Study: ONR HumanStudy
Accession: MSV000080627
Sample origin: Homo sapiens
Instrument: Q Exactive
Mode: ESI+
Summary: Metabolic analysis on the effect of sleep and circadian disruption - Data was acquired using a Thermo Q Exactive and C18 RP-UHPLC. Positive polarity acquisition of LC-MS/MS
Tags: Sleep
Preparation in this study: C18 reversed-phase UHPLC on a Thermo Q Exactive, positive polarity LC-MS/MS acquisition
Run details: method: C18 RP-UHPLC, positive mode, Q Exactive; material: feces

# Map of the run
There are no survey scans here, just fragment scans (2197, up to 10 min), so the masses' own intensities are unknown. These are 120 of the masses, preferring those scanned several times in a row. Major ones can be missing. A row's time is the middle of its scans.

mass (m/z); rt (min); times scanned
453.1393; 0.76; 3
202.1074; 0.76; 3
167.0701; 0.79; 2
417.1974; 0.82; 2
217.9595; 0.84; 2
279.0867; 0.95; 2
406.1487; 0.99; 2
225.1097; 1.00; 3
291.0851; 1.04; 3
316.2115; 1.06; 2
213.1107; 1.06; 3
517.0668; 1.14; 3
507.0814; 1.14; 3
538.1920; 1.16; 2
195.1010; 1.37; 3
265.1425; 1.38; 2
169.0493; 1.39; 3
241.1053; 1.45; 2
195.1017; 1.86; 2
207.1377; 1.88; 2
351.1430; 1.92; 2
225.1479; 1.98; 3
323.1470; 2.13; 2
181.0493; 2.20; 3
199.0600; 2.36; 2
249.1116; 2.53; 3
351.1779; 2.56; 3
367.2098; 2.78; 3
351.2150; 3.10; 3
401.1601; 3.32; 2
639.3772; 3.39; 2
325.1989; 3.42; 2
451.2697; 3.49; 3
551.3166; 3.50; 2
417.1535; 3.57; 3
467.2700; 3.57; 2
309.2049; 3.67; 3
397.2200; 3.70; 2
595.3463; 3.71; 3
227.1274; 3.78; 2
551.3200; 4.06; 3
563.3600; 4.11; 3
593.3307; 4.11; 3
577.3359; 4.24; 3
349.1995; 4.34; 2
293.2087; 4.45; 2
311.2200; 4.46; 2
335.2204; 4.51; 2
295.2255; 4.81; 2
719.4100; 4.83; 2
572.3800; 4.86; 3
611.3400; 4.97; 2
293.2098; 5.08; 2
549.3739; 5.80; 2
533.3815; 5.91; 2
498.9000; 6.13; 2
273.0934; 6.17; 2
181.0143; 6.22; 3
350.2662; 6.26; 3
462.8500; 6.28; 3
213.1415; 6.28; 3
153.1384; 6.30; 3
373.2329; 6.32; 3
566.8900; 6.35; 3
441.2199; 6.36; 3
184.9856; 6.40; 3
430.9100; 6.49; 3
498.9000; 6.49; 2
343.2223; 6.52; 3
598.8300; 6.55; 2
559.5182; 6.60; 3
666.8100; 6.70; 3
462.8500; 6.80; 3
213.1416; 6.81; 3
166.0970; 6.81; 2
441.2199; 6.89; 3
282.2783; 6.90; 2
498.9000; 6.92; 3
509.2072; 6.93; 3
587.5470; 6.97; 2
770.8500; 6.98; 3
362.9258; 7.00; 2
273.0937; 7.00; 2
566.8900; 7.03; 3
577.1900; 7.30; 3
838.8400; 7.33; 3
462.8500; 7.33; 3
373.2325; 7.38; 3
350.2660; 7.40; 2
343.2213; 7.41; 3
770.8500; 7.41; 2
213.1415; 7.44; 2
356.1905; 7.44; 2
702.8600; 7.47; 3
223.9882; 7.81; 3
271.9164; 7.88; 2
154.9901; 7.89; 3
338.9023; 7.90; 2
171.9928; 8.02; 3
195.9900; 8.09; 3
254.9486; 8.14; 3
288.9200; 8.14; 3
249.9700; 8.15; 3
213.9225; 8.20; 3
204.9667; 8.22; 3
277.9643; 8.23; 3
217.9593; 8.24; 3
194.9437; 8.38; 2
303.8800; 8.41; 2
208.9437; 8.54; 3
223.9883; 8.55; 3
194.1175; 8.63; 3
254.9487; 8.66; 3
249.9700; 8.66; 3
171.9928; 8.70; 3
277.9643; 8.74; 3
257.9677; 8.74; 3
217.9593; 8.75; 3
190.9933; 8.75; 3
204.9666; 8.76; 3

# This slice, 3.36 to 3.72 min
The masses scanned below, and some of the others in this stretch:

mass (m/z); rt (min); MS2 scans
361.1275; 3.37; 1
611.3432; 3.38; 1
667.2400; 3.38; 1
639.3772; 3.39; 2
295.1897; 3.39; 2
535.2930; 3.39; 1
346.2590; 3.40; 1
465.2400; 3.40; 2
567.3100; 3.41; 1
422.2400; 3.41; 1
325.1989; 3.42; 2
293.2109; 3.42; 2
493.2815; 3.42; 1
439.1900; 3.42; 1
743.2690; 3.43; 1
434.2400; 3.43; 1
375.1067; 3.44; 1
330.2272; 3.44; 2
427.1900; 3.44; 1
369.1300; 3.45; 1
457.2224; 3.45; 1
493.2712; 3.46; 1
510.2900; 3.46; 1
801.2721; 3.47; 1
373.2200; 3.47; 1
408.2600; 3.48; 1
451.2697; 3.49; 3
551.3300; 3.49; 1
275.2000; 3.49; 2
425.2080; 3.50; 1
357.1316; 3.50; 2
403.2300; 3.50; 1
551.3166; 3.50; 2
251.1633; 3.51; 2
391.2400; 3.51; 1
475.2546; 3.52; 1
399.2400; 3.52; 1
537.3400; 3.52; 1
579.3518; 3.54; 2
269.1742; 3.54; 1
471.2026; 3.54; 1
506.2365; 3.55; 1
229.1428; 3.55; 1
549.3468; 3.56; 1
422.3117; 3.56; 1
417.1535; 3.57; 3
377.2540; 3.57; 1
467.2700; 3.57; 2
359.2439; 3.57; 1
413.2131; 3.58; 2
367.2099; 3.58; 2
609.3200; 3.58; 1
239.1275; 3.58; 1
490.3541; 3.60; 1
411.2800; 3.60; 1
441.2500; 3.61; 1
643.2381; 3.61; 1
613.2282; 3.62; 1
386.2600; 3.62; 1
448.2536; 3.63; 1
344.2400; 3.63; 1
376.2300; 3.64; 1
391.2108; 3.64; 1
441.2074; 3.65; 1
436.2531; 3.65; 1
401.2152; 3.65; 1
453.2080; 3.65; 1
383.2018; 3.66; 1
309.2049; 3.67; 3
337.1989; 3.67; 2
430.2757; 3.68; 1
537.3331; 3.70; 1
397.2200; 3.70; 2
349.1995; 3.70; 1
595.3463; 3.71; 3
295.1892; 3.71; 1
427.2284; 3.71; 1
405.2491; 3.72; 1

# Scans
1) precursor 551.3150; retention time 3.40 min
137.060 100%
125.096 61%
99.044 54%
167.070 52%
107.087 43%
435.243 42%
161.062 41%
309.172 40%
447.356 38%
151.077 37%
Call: Fragments with one fitting formula: 107.087 C8H11+.

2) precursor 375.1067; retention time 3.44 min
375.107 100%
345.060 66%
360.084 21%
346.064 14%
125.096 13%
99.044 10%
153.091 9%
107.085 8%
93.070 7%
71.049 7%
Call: Likely formula C19H18O8 ([M+H]+, ion C19H19O8+).
Peaks:
- 71.049 C4H7O+
- 93.070 C7H9+
- 99.044 C5H7O2+
- 107.085 C8H11+
- 153.091 C9H13O2+
- 345.060 C17H13O8+ (C2H6 lost)
- 375.107 C19H19O8+ precursor
Possible structures for C19H18O8 [M+H]+ (probability):
- skullcapflavone II, COc1cccc(O)c1-c1cc(=O)c2c(O)c(OC)c(OC)c(OC)c2o1 0.14
- Calycopterin, COc1c(OC)c(O)c2c(=O)c(OC)c(-c3ccc(O)cc3)oc2c1OC 0.03
- other 0.83

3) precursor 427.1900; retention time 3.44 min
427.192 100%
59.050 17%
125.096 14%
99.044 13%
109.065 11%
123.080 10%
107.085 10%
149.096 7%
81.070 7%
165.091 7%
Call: Ion formula probably C19H32NaO9+.
Peaks:
- 59.050 C3H7O+
- 81.070 C6H9+
- 99.044 C5H7O2+
- 107.085 C8H11+
- 109.065 C7H9O+
- 149.096 C10H13O+
- 165.091 C10H13O2+
- 427.192 C19H32NaO9+ precursor

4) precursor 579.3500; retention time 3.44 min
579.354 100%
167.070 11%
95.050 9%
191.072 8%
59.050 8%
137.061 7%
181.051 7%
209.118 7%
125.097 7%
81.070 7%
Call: Fragments with one fitting formula: 81.070 C6H9+, 59.050 C3H7O+.

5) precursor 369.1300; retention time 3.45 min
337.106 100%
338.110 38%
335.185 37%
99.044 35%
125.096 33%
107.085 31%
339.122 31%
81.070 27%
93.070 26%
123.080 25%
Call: Ion formula probably C19H22NaO6+.
Peaks:
- 81.070 C6H9+
- 93.070 C7H9+
- 99.044 C5H7O2+
- 107.085 C8H11+
- 337.106 C18H18NaO5+ (CH4O lost)
- 339.122 C18H20NaO5+ (CH2O lost)

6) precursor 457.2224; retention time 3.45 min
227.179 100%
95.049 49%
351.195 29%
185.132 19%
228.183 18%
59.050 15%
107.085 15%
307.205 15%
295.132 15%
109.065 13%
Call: Ion formula C26H33O7+; adduct and structure open.
Peaks:
- 59.050 C3H7O+
- 95.049 C6H7O+
- 107.085 C8H11+
- 109.065 C7H9O+
- 185.132 C14H17+
- 227.179 C17H23+
- 295.132 C19H19O3+
- 307.205 C22H27O+
- 351.195 C23H27O3+

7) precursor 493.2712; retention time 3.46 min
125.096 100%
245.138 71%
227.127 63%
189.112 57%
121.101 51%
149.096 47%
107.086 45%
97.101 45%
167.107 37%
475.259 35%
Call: Mass differences fit H2O to 475.259. Fragments with one fitting formula: 121.101 C9H13+, 107.086 C8H11+, 97.101 C7H13+. Tentative formulas, best first: C26H41N2O5S+, score 0.33; C29H37N2O5+, score 0.20.

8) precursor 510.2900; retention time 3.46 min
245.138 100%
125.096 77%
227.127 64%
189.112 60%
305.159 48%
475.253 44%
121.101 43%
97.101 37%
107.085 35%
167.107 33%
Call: Likely formula C23H40O11 ([M+NH4]+, ion C23H44NO11+).
Peaks:
- 97.101 C7H13+
- 107.085 C8H11+
- 121.101 C9H13+
- 167.107 C10H15O2+
- 189.112 C9H17O4+
- 227.127 C12H19O4+
- 245.138 C12H21O5+
- 305.159 C14H25O7+
- 475.253 C23H39O10+ (H2O + NH3 lost)

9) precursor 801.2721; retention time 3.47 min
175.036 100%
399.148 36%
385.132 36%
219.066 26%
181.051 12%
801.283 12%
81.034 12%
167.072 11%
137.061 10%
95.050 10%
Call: [M+Na]+ of C41H46O15; best candidate, uncertain: COc1cc(C(O)C(CO)Oc2ccc(C(O)C(CO)Oc3c(OC)cc(C4Oc5c(OC)cc(C=CC=O)cc5C4CO)cc3OC)cc2OC)ccc1O.
Peaks:
- 81.034 C5H5O+
- 95.050 C6H7O+
- 137.061 C8H9O2+
- 167.072 C9H11O3+
- 175.036 C8H8NaO3+
- 181.051 C9H9O4+
- 219.066 C12H11O4+
Possible structures for C41H46O15 [M+Na]+ (probability):
- COc1cc(C(O)C(CO)Oc2ccc(C(O)C(CO)Oc3c(OC)cc(C4Oc5c(OC)cc(C=CC=O)cc5C4CO)cc3OC)cc2OC)ccc1O 0.60
- other 0.40

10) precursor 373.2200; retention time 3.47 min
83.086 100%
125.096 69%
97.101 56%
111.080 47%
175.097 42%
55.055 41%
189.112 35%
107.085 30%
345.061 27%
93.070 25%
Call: Ion formula probably C19H33O7+.
Peaks:
- 55.055 C4H7+
- 83.086 C6H11+
- 93.070 C7H9+
- 97.101 C7H13+
- 107.085 C8H11+
- 111.080 C7H11O+
- 175.097 C8H15O4+
- 189.112 C9H17O4+

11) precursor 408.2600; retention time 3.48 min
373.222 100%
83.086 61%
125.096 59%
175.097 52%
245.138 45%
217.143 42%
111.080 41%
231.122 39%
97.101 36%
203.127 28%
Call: Ion formula C19H38NO8+; adduct and structure open.
Peaks:
- 83.086 C6H11+
- 97.101 C7H13+
- 111.080 C7H11O+
- 175.097 C8H15O4+
- 203.127 C10H19O4+
- 217.143 C11H21O4+
- 231.122 C11H19O5+
- 245.138 C12H21O5+
- 373.222 C19H33O7+ (H2O + NH3 lost)

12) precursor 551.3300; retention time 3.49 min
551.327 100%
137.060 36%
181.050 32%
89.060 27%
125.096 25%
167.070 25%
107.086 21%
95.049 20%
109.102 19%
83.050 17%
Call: Fragments with one fitting formula: 109.102 C8H13+, 107.086 C8H11+, 89.060 C4H9O2+, 83.050 C5H7O+.

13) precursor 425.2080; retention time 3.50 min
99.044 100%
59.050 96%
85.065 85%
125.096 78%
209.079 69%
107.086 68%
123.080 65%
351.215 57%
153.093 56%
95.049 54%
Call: Fragments with one fitting formula: 107.086 C8H11+, 59.050 C3H7O+.

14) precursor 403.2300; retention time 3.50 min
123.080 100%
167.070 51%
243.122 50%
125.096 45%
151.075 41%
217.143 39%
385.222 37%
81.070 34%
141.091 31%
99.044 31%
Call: Tentative formulas, best first: C20H35O8+, score 0.62. If right, neutral C20H34O8, [M+H]+. If C20H35O8+: fragment formulas: 385.222 C20H33O7+, 243.122 C12H19O5+, 217.143 C11H21O4+, 167.070 C9H11O3+, 151.075 C9H11O2+, 141.091 C8H13O2+, 99.044 C5H7O2+, 81.070 C6H9+.

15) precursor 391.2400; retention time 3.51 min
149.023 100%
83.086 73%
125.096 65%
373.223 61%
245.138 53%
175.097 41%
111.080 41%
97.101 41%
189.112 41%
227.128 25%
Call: Fragments with one fitting formula: 97.101 C7H13+, 83.086 C6H11+.

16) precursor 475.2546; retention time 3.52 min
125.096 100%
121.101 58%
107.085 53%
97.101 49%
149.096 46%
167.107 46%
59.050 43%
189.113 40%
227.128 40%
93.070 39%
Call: Elutes with scan 8, and together they fit one molecule, C23H40O11, as [M+NH4]+ there and [M+H-H2O]+ here. Going by this scan only: Fragments with one fitting formula: 121.101 C9H13+, 107.085 C8H11+, 97.101 C7H13+, 93.070 C7H9+, 59.050 C3H7O+. Tentative formulas, best first: C23H39O10+, score 0.36.

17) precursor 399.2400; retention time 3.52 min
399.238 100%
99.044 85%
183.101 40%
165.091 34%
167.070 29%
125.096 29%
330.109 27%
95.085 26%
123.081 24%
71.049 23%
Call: Ion formula probably C21H35O7+. This scan alone may not settle the call.
Peaks:
- 71.049 C4H7O+
- 95.085 C7H11+
- 99.044 C5H7O2+
- 165.091 C10H13O2+
- 167.070 C9H11O3+
- 183.101 C10H15O3+
- 399.238 C21H35O7+ precursor

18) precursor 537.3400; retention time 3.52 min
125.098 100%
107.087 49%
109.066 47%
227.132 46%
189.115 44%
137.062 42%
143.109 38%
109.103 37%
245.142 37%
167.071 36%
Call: Not annotated.

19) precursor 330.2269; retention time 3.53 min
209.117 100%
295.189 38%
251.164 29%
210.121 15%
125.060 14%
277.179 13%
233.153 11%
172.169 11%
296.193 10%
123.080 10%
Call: Likely formula C17H28O5 ([M+NH4]+, ion C17H32NO5+). Some main peaks are unassigned, so the spectrum may be mixed.

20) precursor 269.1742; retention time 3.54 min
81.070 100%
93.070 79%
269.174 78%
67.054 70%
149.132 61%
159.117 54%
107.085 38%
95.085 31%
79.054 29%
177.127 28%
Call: Ion formula C15H25O4+; adduct and structure open.
Peaks:
- 67.054 C5H7+
- 79.054 C6H7+
- 81.070 C6H9+
- 93.070 C7H9+
- 95.085 C7H11+
- 107.085 C8H11+
- 149.132 C11H17+
- 159.117 C12H15+
- 177.127 C12H17O+ (C3H8O3 lost)
- 269.174 C15H25O4+ precursor

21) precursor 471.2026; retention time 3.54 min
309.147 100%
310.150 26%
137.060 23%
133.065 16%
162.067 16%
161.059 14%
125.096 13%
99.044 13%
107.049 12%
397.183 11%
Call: Ion formula probably C26H31O8+.
Peaks:
- 99.044 C5H7O2+
- 107.049 C7H7O+
- 133.065 C9H9O+
- 137.060 C8H9O2+
- 161.059 C10H9O2+
- 309.147 C20H21O3+

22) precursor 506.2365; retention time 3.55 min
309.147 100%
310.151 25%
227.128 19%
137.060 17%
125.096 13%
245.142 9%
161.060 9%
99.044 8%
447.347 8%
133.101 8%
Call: Likely formula C26H32O9 ([M+NH4]+, ion C26H36NO9+).
Peaks:
- 99.044 C5H7O2+
- 133.101 C10H13+
- 137.060 C8H9O2+
- 161.060 C10H9O2+
- 227.128 C12H19O4+
- 309.147 C20H21O3+

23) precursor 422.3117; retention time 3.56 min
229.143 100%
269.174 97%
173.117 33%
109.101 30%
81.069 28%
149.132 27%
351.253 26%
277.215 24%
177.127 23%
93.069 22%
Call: Probably MG 18:1;O3, C21H40O7, as [M+NH4]+.
Peaks:
- 81.069 C6H9+
- 93.069 C7H9+
- 109.101 C8H13+
- 149.132 C11H17+
- 173.117 C9H17O3+
- 177.127 C12H17O+
- 229.143 C12H21O4+
- 277.215 C18H29O2+
- 351.253 C21H35O4+

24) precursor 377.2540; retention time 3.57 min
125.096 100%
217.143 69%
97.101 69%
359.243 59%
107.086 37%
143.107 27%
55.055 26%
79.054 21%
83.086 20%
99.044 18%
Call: Ion formula probably C19H37O7+.
Peaks:
- 55.055 C4H7+
- 79.054 C6H7+
- 83.086 C6H11+
- 97.101 C7H13+
- 99.044 C5H7O2+
- 107.086 C8H11+
- 143.107 C8H15O2+
- 217.143 C11H21O4+
- 359.243 C19H35O6+ (H2O lost)

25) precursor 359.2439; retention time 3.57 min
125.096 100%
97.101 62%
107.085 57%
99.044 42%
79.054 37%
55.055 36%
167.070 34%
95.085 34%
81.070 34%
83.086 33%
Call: Ion formula probably C19H35O6+. This ion alone may not settle the call.
Peaks:
- 55.055 C4H7+
- 79.054 C6H7+
- 81.070 C6H9+
- 83.086 C6H11+
- 95.085 C7H11+
- 97.101 C7H13+
- 99.044 C5H7O2+
- 107.085 C8H11+
- 167.070 C9H11O3+

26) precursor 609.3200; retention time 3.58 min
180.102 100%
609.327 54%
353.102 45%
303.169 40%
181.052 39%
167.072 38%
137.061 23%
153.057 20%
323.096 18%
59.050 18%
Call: Fragments with one fitting formula: 59.050 C3H7O+.

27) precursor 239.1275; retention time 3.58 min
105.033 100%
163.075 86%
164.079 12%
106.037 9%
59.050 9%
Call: Likely formula C13H18O4 ([M+H]+, ion C13H19O4+). Likely class: Benzene and substituted derivatives.
Peaks:
- 59.050 C3H7O+
- 105.033 C7H5O+
- 163.075 C10H11O2+ (C3H8O2 lost)

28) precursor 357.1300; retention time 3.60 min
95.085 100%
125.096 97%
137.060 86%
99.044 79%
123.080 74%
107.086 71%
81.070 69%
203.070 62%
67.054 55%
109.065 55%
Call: Fragments with one fitting formula: 107.086 C8H11+, 95.085 C7H11+, 81.070 C6H9+, 67.054 C5H7+. Tentative formulas, best first: C15H21N2O8+, score 0.13.

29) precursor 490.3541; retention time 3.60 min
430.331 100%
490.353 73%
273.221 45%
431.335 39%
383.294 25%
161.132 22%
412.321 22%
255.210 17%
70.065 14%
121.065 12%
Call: Likely formula C29H47NO5 ([M+H]+, ion C29H48NO5+). Likely class: Steroids and steroid derivatives.
Peaks:
- 70.065 C4H8N+
- 121.065 C8H9O+
- 161.132 C12H17+
- 255.210 C19H27+
- 273.221 C19H29O+
- 383.294 C26H39O2+
- 412.321 C27H42NO2+ (C2H6O3 lost)
- 430.331 C27H44NO3+ (C2H4O2 lost)
- 490.353 C29H48NO5+ precursor
Possible structures for C29H47NO5 [M+H]+ (probability):
- CC(=O)OC1CC(CO)CNC12OC1CC3C4CCC5CC(O)CCC5(C)C4CCC3(C)C1C2C (in silico) 0.10
- other 0.90

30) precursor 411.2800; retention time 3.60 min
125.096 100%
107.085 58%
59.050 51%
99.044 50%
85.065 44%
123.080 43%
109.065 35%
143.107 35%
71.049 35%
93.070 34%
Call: Fragments with one fitting formula: 107.085 C8H11+, 93.070 C7H9+, 59.050 C3H7O+.

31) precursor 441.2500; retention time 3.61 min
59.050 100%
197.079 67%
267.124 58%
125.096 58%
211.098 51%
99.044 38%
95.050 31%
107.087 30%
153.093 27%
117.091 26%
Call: Fragments with one fitting formula: 107.087 C8H11+, 95.050 C6H7O+, 59.050 C3H7O+.

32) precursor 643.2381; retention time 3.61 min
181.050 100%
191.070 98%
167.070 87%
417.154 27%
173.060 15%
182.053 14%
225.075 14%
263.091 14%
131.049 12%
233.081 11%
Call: Likely formula C33H38O13 ([M+H]+, ion C33H39O13+). Likely class: Furanoid lignans.
Peaks:
- 131.049 C9H7O+
- 167.070 C9H11O3+
- 173.060 C11H9O2+
- 181.050 C9H9O4+
- 191.070 C11H11O3+
- 225.075 C11H13O5+
- 233.081 C13H13O4+
- 263.091 C14H15O5+
- 417.154 C22H25O8+

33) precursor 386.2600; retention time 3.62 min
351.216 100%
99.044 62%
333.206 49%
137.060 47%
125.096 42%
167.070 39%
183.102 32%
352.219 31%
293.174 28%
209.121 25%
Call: Unassigned.

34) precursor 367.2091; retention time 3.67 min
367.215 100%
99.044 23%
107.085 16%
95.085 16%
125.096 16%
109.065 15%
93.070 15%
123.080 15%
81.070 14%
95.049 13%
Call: Ion formula probably C20H31O6+.
Peaks:
- 81.070 C6H9+
- 93.070 C7H9+
- 95.049 C6H7O+
- 95.085 C7H11+
- 99.044 C5H7O2+
- 107.085 C8H11+
- 109.065 C7H9O+
- 367.215 C20H31O6+ precursor

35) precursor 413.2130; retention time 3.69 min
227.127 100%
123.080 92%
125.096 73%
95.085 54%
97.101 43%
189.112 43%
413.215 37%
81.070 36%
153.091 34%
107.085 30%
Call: Fragments with one fitting formula: 107.085 C8H11+, 97.101 C7H13+, 95.085 C7H11+, 81.070 C6H9+. Tentative formulas, best first: C19H34NaO8+, score 0.11.

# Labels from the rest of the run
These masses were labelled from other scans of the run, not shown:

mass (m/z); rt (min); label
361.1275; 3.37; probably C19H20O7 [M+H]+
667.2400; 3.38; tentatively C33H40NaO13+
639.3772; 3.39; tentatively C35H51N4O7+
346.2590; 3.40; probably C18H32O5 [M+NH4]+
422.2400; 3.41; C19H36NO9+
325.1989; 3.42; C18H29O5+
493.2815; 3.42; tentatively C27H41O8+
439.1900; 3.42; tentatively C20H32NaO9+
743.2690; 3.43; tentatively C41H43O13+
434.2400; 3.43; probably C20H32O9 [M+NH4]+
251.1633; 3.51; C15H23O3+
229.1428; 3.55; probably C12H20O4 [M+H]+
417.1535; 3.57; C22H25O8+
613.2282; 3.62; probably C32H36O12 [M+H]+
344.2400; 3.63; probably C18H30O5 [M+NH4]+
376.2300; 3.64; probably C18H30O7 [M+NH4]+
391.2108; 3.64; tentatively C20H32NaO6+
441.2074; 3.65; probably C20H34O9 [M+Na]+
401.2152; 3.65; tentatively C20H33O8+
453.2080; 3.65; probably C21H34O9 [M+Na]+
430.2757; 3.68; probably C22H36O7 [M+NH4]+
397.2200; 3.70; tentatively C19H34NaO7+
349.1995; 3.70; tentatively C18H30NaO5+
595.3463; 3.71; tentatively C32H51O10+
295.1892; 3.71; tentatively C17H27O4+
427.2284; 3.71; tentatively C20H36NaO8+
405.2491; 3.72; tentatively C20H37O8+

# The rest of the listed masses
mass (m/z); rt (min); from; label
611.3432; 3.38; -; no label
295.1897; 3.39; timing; probably [M+H-H2O]+ of the molecule that gives 330.2272 (C17H28O5)
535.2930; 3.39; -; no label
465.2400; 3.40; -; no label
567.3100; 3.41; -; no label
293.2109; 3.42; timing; probably [M+H-2H2O]+ of the molecule that gives 346.2590 (C18H32O5)
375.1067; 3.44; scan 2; probably C19H18O8 [M+H]+
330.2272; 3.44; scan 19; probably C17H28O5 [M+NH4]+ (the spectrum may be mixed)
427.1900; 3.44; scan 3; tentatively C19H32NaO9+
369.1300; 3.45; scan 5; tentatively C19H22NaO6+
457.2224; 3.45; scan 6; C26H33O7+
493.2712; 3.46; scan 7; no label
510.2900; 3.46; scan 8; probably C23H40O11 [M+NH4]+
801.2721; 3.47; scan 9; tentatively COc1cc(C(O)C(CO)Oc2ccc(C(O)C(CO)Oc3c(OC)cc(C4Oc5c(OC)cc(C=CC=O)cc5C4CO)cc3OC)cc2OC)ccc1O, C41H46O15 [M+Na]+
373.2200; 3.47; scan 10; tentatively C19H33O7+
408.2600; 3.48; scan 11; C19H38NO8+
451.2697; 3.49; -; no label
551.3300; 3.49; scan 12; no label
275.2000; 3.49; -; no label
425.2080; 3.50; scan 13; no label
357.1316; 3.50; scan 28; no label
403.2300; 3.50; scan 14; no label
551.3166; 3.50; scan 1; no label
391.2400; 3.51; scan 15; no label
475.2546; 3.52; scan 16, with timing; probably [M+H-H2O]+ of the molecule that gives 510.2900 (C23H40O11)
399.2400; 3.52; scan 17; tentatively C21H35O7+
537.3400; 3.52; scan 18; no label
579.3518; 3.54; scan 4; no label
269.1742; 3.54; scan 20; C15H25O4+
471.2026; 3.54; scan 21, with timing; probably [M+H-H2O]+ of the molecule that gives 506.2365 (C26H32O9)
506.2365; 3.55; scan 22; probably C26H32O9 [M+NH4]+
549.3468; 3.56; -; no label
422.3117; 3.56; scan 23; likely MG 18:1;O3, C21H40O7 [M+NH4]+
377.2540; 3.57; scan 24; tentatively C19H37O7+
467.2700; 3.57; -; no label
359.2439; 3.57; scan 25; tentatively C19H35O6+
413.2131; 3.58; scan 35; no label
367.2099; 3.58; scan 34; tentatively C20H31O6+
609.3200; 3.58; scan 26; no label
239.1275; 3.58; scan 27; probably C13H18O4 [M+H]+
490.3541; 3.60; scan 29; probably C29H47NO5 [M+H]+
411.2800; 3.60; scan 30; no label
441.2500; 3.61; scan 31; no label
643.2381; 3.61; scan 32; probably C33H38O13 [M+H]+
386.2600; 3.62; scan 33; no label
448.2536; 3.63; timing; probably [M+NH4]+ of the molecule that gives 453.2080 (C21H34O9)
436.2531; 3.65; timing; probably [M+NH4]+ of the molecule that gives 441.2074 (C20H34O9)
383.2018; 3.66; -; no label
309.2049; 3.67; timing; probably [M+H-H2O]+ of the molecule that gives 344.2400 (C18H30O5)
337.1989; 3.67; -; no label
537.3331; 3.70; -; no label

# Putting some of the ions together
- At 3.40 min, 2 masses probably come from one molecule, C18H32O5: 346.2590 [M+NH4]+ and 293.2109 [M+H-2H2O]+.
- At 3.44 min, 2 masses probably come from one molecule, C17H28O5: 330.2272 [M+NH4]+ and 295.1897 [M+H-H2O]+.
- At 3.46 min, 2 masses probably come from one molecule, C23H40O11: 510.2900 [M+NH4]+ and 475.2546 [M+H-H2O]+.
- At 3.55 min, 2 masses probably come from one molecule, C26H32O9: 506.2365 [M+NH4]+ and 471.2026 [M+H-H2O]+.
- At 3.63 min, 2 masses probably come from one molecule, C18H30O5: 344.2400 [M+NH4]+ and 309.2049 [M+H-H2O]+.
- At 3.65 min, 2 masses probably come from one molecule, C20H34O9: 441.2074 [M+Na]+ and 436.2531 [M+NH4]+.
- At 3.65 min, 2 masses probably come from one molecule, C21H34O9: 453.2080 [M+Na]+ and 448.2536 [M+NH4]+.